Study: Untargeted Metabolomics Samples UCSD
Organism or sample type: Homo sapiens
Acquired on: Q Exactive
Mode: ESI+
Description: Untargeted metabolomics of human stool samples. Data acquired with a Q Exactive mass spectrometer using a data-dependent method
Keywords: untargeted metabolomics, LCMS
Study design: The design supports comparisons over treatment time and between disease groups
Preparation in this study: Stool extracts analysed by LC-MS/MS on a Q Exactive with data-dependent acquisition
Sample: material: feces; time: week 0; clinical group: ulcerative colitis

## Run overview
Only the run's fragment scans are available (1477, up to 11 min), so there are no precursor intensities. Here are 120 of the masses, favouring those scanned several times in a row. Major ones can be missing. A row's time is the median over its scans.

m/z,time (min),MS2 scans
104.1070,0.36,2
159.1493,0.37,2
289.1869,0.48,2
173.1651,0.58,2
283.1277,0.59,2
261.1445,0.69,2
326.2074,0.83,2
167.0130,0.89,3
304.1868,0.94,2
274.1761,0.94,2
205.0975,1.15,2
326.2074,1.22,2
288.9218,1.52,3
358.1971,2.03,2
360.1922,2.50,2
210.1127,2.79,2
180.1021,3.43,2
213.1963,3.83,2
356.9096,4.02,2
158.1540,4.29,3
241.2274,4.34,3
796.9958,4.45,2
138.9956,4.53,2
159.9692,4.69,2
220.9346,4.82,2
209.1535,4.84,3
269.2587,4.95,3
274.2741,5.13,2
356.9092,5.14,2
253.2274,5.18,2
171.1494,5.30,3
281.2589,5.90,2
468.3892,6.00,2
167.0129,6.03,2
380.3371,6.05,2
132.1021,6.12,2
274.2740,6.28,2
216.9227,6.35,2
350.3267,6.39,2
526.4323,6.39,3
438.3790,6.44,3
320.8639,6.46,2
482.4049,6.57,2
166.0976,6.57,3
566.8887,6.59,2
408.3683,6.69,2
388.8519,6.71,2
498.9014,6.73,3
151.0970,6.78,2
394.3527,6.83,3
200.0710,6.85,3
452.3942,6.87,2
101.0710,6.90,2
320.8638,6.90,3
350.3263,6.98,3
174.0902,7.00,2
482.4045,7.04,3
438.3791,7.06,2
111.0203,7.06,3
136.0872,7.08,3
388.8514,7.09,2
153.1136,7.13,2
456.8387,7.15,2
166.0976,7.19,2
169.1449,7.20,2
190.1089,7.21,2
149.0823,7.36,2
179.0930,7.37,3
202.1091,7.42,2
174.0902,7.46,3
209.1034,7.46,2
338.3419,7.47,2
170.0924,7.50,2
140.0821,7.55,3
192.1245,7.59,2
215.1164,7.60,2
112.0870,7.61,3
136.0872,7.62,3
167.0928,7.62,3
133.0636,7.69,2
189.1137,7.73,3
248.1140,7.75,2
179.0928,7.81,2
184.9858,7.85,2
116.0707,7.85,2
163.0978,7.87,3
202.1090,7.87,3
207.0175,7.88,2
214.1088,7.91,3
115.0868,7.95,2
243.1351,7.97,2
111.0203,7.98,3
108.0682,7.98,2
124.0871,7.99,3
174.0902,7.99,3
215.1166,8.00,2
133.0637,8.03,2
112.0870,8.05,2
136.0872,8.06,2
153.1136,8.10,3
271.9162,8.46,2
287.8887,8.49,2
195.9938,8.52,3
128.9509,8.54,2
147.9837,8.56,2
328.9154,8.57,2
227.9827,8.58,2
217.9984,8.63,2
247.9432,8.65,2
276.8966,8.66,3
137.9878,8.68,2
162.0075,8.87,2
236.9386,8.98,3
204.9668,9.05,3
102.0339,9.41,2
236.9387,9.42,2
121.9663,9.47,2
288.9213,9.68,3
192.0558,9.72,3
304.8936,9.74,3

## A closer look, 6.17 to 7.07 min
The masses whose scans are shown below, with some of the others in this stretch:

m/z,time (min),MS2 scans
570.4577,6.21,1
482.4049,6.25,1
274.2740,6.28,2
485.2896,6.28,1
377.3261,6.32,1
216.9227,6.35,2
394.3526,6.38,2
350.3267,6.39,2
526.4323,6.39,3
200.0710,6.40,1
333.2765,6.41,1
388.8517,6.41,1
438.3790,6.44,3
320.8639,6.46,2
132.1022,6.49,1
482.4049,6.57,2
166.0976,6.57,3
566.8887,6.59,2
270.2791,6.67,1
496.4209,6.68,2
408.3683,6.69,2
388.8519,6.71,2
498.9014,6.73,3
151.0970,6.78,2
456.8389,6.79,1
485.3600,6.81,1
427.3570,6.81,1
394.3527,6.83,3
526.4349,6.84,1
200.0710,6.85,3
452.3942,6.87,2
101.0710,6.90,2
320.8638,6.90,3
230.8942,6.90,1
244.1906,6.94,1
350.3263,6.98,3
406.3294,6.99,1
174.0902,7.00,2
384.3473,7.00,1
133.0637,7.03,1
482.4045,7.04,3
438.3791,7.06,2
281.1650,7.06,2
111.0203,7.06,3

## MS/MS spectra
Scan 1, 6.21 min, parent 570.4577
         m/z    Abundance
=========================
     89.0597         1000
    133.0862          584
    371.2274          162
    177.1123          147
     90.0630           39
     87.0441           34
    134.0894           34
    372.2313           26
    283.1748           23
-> Likely formula C29H60O9 ([M+NH4]+, ion C29H64NO9+). Estimated probability 0.96.
Peaks:
  371.2274: C16H35O9+ (C13H29N lost)
  177.1123: C8H17O4+
  133.0862: C6H13O3+
  89.0597: C4H9O2+
Possible structures for C29H60O9 [M+NH4]+ (probability):
  26% CCCCCCCCCCCC(C)OCCOCCOCCOCCOCCOCCOCCOCCO
  14% CCCCCCCCCCCCCOCCOCCOCCOCCOCCOCCOCCOCCO
  4% CCCCCCCCCCC(CC)OCCOCCOCCOCCOCCOCCOCCOCCO (in silico)
  3% CCCCCCC(CCCCCC)OCCOCCOCCOCCOCCOCCOCCOCCO (in silico)
  53% something else

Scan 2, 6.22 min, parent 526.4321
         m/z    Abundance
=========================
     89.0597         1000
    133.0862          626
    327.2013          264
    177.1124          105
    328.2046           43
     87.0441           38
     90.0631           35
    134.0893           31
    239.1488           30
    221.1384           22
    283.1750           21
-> Likely formula C27H56O8 ([M+NH4]+, ion C27H60NO8+). Estimated probability 0.99. Class: Organooxygen compounds.
Peaks:
  327.2013: C14H31O8+ (C13H29N lost)
Possible structures for C27H56O8 [M+NH4]+ (probability):
  19% CCCCCCCCCCCCCOCCOCCOCCOCCOCCOCCOCCO
  10% CCCCCCCCCCCC(C)OCCOCCOCCOCCOCCOCCOCCO (in silico)
  71% something else

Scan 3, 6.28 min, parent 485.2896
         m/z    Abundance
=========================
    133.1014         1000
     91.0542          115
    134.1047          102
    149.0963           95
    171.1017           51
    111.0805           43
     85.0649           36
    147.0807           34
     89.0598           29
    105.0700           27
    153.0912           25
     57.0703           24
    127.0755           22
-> C29H40O6, [M+H]+: CCCc1ccc(C2OC(C(O)CO)C3OC(c4ccc(CCC)cc4)OC(CCC)C3O2)cc1 or an isomer (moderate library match).
Peaks:
  153.0912: C9H13O2+
  149.0963: C10H13O+
  147.0807: C10H11O+
  133.1014: C10H13+
  111.0805: C7H11O+
  105.0700: C8H9+
  91.0542: C7H7+

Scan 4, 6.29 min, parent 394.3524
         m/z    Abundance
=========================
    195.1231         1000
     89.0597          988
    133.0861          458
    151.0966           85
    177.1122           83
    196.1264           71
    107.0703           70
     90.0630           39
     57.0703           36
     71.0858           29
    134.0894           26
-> Likely formula C21H44O5 ([M+NH4]+, ion C21H48NO5+). Estimated probability 0.98.
Peaks:
  195.1231: C8H19O5+ (C13H29N lost)
  151.0966: C6H15O4+
  107.0703: C4H11O3+
Possible structures for C21H44O5 [M+NH4]+ (probability):
  13% 2-[2-[2-(2-tridecoxyethoxy)ethoxy]ethoxy]ethanol, CCCCCCCCCCCCCOCCOCCOCCOCCO
  6% 2-[2-[2-(2-tridecan-7-yloxyethoxy)ethoxy]ethoxy]ethanol, CCCCCCC(CCCCCC)OCCOCCOCCOCCO
  4% CCCCCCCCCCCC(C)OCCOCCOCCOCCO (in silico)
  77% something else

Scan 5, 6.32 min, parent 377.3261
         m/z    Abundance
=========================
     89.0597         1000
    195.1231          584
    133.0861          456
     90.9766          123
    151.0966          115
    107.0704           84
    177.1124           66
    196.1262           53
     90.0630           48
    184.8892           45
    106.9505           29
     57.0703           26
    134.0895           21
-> Elutes with scan 4, and the two masses fit one molecule, C21H44O5, as [M+NH4]+ there and [M+H]+ here. So this ion is probably C21H45O5+.
Peaks:
  195.1231: C8H19O5+ (C13H26 lost)
  151.0966: C6H15O4+
  107.0704: C4H11O3+
Possible structures for C21H44O5 [M+H]+ (probability):
  46% 2-[2-[2-(2-tridecoxyethoxy)ethoxy]ethoxy]ethanol, CCCCCCCCCCCCCOCCOCCOCCOCCO
  3% 2-[2-[2-[2-(11-methyldodecoxy)ethoxy]ethoxy]ethoxy]ethanol, CC(C)CCCCCCCCCCOCCOCCOCCOCCO
  51% something else

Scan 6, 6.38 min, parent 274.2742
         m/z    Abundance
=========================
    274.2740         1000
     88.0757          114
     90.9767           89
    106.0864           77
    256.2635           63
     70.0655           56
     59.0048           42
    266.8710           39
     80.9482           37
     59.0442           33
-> Ion formula C16H36NO2+; adduct and structure open. Estimated probability 1.00.
Peaks:
  274.2740: C16H36NO2+ precursor
  256.2635: C16H34NO+ (H2O lost)

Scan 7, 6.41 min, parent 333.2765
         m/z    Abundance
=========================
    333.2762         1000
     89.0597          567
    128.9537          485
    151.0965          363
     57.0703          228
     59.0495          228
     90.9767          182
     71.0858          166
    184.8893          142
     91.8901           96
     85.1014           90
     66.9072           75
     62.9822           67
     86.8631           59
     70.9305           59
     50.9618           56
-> Ion formula C20H38NaO2+; adduct and structure open. Another ion of the same compound would help confirm this.

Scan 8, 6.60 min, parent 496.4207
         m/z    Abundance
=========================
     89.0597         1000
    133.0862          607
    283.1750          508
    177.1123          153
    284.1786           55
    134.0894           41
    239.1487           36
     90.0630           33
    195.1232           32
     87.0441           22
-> Likely formula C26H54O7 ([M+NH4]+, ion C26H58NO7+). Estimated probability 0.92.
Peaks:
  283.1750: C12H27O7+

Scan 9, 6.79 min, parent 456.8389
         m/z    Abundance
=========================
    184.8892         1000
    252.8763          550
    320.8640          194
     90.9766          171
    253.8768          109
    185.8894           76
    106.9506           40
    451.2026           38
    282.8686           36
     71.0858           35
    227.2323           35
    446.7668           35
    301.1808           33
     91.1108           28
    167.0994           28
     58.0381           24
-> Likely inorganic or metal-containing ion. Estimated probability 0.80.

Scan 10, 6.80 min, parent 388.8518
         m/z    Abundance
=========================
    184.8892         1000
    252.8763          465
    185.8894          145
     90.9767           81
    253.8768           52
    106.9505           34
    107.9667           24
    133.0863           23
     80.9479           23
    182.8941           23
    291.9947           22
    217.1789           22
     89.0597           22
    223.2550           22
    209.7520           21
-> Likely inorganic or metal-containing ion. Estimated probability 0.80.

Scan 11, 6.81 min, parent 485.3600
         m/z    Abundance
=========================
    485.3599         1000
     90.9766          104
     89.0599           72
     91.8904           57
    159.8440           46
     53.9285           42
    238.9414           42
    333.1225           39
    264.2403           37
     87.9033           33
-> Ion formula C29H50NaO4+; adduct and structure open. Another ion of the same compound would help confirm this.

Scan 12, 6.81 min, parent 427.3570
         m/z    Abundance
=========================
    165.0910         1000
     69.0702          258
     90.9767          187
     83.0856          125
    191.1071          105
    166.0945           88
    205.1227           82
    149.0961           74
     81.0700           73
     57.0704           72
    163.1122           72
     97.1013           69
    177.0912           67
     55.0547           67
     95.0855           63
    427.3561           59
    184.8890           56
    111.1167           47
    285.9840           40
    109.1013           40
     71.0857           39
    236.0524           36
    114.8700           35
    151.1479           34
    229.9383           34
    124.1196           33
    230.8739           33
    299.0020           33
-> Likely formula C29H46O2 ([M+H]+, ion C29H47O2+). Estimated probability 0.82. Class: Prenol lipids.
Peaks:
  427.3561: C29H47O2+ precursor
  205.1227: C13H17O2+
  191.1071: C12H15O2+
  177.0912: C11H13O2+
  165.0910: C10H13O2+
  163.1122: C11H15O+
  149.0961: C10H13O+
  111.1167: C8H15+
  97.1013: C7H13+
  95.0855: C7H11+
  83.0856: C6H11+
  81.0700: C6H9+
  69.0702: C5H9+
  57.0704: C4H9+
  55.0547: C4H7+
Possible structures for C29H46O2 [M+H]+ (probability):
  49% CC(C)=CCCC(C)=CCCC(C)CCCC1(C)CCc2c(C)c(O)c(C)c(C)c2O1
  51% something else

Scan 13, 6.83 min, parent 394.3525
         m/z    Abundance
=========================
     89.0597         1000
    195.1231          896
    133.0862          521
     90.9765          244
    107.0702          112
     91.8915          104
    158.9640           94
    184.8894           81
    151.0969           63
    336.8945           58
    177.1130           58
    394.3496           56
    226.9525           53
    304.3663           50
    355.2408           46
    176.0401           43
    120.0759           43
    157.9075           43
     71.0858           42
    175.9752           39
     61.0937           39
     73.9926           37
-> Likely formula C21H44O5 ([M+NH4]+, ion C21H48NO5+). Estimated probability 0.95.
Peaks:
  394.3496: C21H48NO5+ precursor
  195.1231: C8H19O5+ (C13H29N lost)
  151.0969: C6H15O4+
  107.0702: C4H11O3+
  71.0858: C5H11+
Possible structures for C21H44O5 [M+NH4]+ (probability):
  13% 2-[2-[2-(2-tridecoxyethoxy)ethoxy]ethoxy]ethanol, CCCCCCCCCCCCCOCCOCCOCCOCCO
  6% 2-[2-[2-(2-tridecan-7-yloxyethoxy)ethoxy]ethoxy]ethanol, CCCCCCC(CCCCCC)OCCOCCOCCOCCO
  4% CCCCCCCCCCCC(C)OCCOCCOCCOCCO (in silico)
  77% something else

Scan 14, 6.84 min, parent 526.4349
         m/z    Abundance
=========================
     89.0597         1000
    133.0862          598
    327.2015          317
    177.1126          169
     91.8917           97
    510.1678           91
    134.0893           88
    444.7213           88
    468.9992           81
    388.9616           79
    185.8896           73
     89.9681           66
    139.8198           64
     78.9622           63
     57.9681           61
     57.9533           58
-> Low-mass fragments fit 133.0862 C6H13O3+, 89.0597 C4H9O2+. Often a marker: 133.0862 (polyethylene glycol unit), 89.0597 (polyethylene glycol unit); isomers are possible.

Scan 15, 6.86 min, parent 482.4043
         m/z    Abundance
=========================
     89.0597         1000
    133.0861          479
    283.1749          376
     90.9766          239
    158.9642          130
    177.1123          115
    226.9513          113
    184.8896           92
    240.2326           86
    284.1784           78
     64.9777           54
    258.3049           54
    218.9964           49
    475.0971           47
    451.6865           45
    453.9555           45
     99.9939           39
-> Likely formula C25H52O7 ([M+NH4]+, ion C25H56NO7+). Estimated probability 0.89.
Peaks:
  283.1749: C12H27O7+ (C13H29N lost)
  240.2326: C15H30NO+
Possible structures for C25H52O7 [M+NH4]+ (probability):
  23% CCCCCCCCCCCCCOCCOCCOCCOCCOCCOCCO
  9% CCCCCCCCCCCC(C)OCCOCCOCCOCCOCCOCCO (in silico)
  68% something else

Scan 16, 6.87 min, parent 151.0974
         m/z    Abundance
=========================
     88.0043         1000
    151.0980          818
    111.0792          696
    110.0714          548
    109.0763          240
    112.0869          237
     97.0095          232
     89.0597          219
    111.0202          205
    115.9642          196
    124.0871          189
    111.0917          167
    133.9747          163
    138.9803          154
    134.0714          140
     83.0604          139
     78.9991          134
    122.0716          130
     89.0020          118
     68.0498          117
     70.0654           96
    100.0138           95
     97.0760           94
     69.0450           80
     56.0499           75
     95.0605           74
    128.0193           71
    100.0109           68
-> Ion formula C7H11N4+; adduct and structure open. Estimated probability 0.96.
Peaks:
  151.0980: C7H11N4+ precursor
  134.0714: C7H8N3+ (NH3 lost)
  124.0871: C6H10N3+ (HCN lost)
  122.0716: C6H8N3+ (CH3N lost)
  112.0869: C5H10N3+ (C2HN lost)
  111.0917: C6H11N2+ (CN2 lost)
  110.0714: C5H8N3+ (C2H3N lost)
  109.0763: C6H9N2+ (CH2N2 lost)
  97.0760: C5H9N2+ (C2H2N2 lost)
  95.0605: C5H7N2+ (C2H4N2 lost)
  83.0604: C4H7N2+ (C3H4N2 lost)
  70.0654: C4H8N+ (C3H3N3 lost)
  69.0450: C3H5N2+ (C4H6N2 lost)
  68.0498: C4H6N+ (C3H5N3 lost)
  56.0499: C3H6N+ (C4H5N3 lost)

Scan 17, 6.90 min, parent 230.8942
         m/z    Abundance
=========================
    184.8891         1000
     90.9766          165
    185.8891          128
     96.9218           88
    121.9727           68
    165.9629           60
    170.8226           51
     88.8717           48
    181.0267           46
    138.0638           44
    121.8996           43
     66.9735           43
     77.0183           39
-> Likely inorganic or metal-containing ion. Estimated probability 0.80.

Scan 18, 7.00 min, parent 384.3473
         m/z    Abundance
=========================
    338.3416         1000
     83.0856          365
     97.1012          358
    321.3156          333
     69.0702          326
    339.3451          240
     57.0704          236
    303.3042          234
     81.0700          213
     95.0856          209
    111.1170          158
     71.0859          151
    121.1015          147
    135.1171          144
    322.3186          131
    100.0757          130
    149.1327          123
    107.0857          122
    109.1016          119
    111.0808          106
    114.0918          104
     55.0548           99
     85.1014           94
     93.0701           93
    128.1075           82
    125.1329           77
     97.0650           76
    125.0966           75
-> Likely formula C23H45NO3 ([M+H]+, ion C23H46NO3+). Estimated probability 0.95.
Peaks:
  338.3416: C22H44NO+ (CH2O2 lost)
  321.3156: C22H41O+ (CH5NO2 lost)
  303.3042: C22H39+
  149.1327: C11H17+
  135.1171: C10H15+
  128.1075: C7H14NO+
  125.1329: C9H17+
  125.0966: C8H13O+
  121.1015: C9H13+
  114.0918: C6H12NO+
  111.1170: C8H15+
  111.0808: C7H11O+
  109.1016: C8H13+
  107.0857: C8H11+
  100.0757: C5H10NO+
  97.1012: C7H13+
  97.0650: C6H9O+
  95.0856: C7H11+
  93.0701: C7H9+
  85.1014: C6H13+
  83.0856: C6H11+
  81.0700: C6H9+
  71.0859: C5H11+
  69.0702: C5H9+
  57.0704: C4H9+
  55.0548: C4H7+
Possible structures for C23H45NO3 [M+H]+ (probability):
  14% 23-amino-23-oxotricosanoic acid, NC(=O)CCCCCCCCCCCCCCCCCCCCCC(=O)O
  86% something else

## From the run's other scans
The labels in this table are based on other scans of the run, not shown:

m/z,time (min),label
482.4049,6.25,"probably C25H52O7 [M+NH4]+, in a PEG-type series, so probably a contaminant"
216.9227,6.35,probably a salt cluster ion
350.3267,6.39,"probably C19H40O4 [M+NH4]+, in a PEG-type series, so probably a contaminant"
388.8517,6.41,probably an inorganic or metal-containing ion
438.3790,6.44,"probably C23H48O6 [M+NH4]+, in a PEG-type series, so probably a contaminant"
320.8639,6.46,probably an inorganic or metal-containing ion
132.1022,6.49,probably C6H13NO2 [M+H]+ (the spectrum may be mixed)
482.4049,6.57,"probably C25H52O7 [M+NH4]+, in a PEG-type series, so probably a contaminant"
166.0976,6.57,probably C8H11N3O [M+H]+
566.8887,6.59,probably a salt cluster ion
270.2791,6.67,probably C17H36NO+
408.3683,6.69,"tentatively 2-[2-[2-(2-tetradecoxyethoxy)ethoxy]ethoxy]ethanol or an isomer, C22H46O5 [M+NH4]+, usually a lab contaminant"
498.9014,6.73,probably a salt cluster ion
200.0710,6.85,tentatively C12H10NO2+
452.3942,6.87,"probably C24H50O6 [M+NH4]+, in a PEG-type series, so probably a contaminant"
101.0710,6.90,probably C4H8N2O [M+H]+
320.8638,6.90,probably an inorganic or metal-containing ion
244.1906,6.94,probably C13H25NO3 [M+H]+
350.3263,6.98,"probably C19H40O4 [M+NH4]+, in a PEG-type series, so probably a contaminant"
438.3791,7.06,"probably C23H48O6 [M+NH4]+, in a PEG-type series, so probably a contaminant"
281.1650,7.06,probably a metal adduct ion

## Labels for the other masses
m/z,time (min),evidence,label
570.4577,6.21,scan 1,"probably C29H60O9 [M+NH4]+, in a PEG-type series, so probably a contaminant"
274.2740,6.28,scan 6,C16H36NO2+
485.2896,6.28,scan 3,"tentatively CCCc1ccc(C2OC(C(O)CO)C3OC(c4ccc(CCC)cc4)OC(CCC)C3O2)cc1 or an isomer, C29H40O6 [M+H]+"
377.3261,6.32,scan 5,probably C21H44O5 [M+H]+
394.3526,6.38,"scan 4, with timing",probably [M+NH4]+ of the molecule that gives 377.3261 (C21H44O5)
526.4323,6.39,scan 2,"probably C27H56O8 [M+NH4]+, in a PEG-type series, so probably a contaminant"
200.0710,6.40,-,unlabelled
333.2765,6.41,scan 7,probably C20H38NaO2+
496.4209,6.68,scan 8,"probably C26H54O7 [M+NH4]+, in a PEG-type series, so probably a contaminant"
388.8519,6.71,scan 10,probably an inorganic or metal-containing ion
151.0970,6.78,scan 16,C7H11N4+
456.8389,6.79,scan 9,probably an inorganic or metal-containing ion
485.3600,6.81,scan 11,probably C29H50NaO4+
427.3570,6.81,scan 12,probably C29H46O2 [M+H]+
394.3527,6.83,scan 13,"probably C21H44O5 [M+NH4]+, in a PEG-type series, so probably a contaminant"
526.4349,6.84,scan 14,unlabelled
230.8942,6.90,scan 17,probably an inorganic or metal-containing ion
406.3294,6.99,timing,probably [M+Na]+ of the molecule that gives 384.3473 (C23H45NO3)
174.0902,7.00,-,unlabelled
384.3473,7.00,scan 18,probably C23H45NO3 [M+H]+
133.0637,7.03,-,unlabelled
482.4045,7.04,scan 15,"probably C25H52O7 [M+NH4]+, in a PEG-type series, so probably a contaminant"
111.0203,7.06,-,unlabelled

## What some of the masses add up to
- At 6.32 min, 2 masses probably come from one molecule, C21H44O5: 377.3261 [M+H]+ and 394.3526 [M+NH4]+.
- At 7.00 min, 2 masses probably come from one molecule, C23H45NO3: 384.3473 [M+H]+ and 406.3294 [M+Na]+.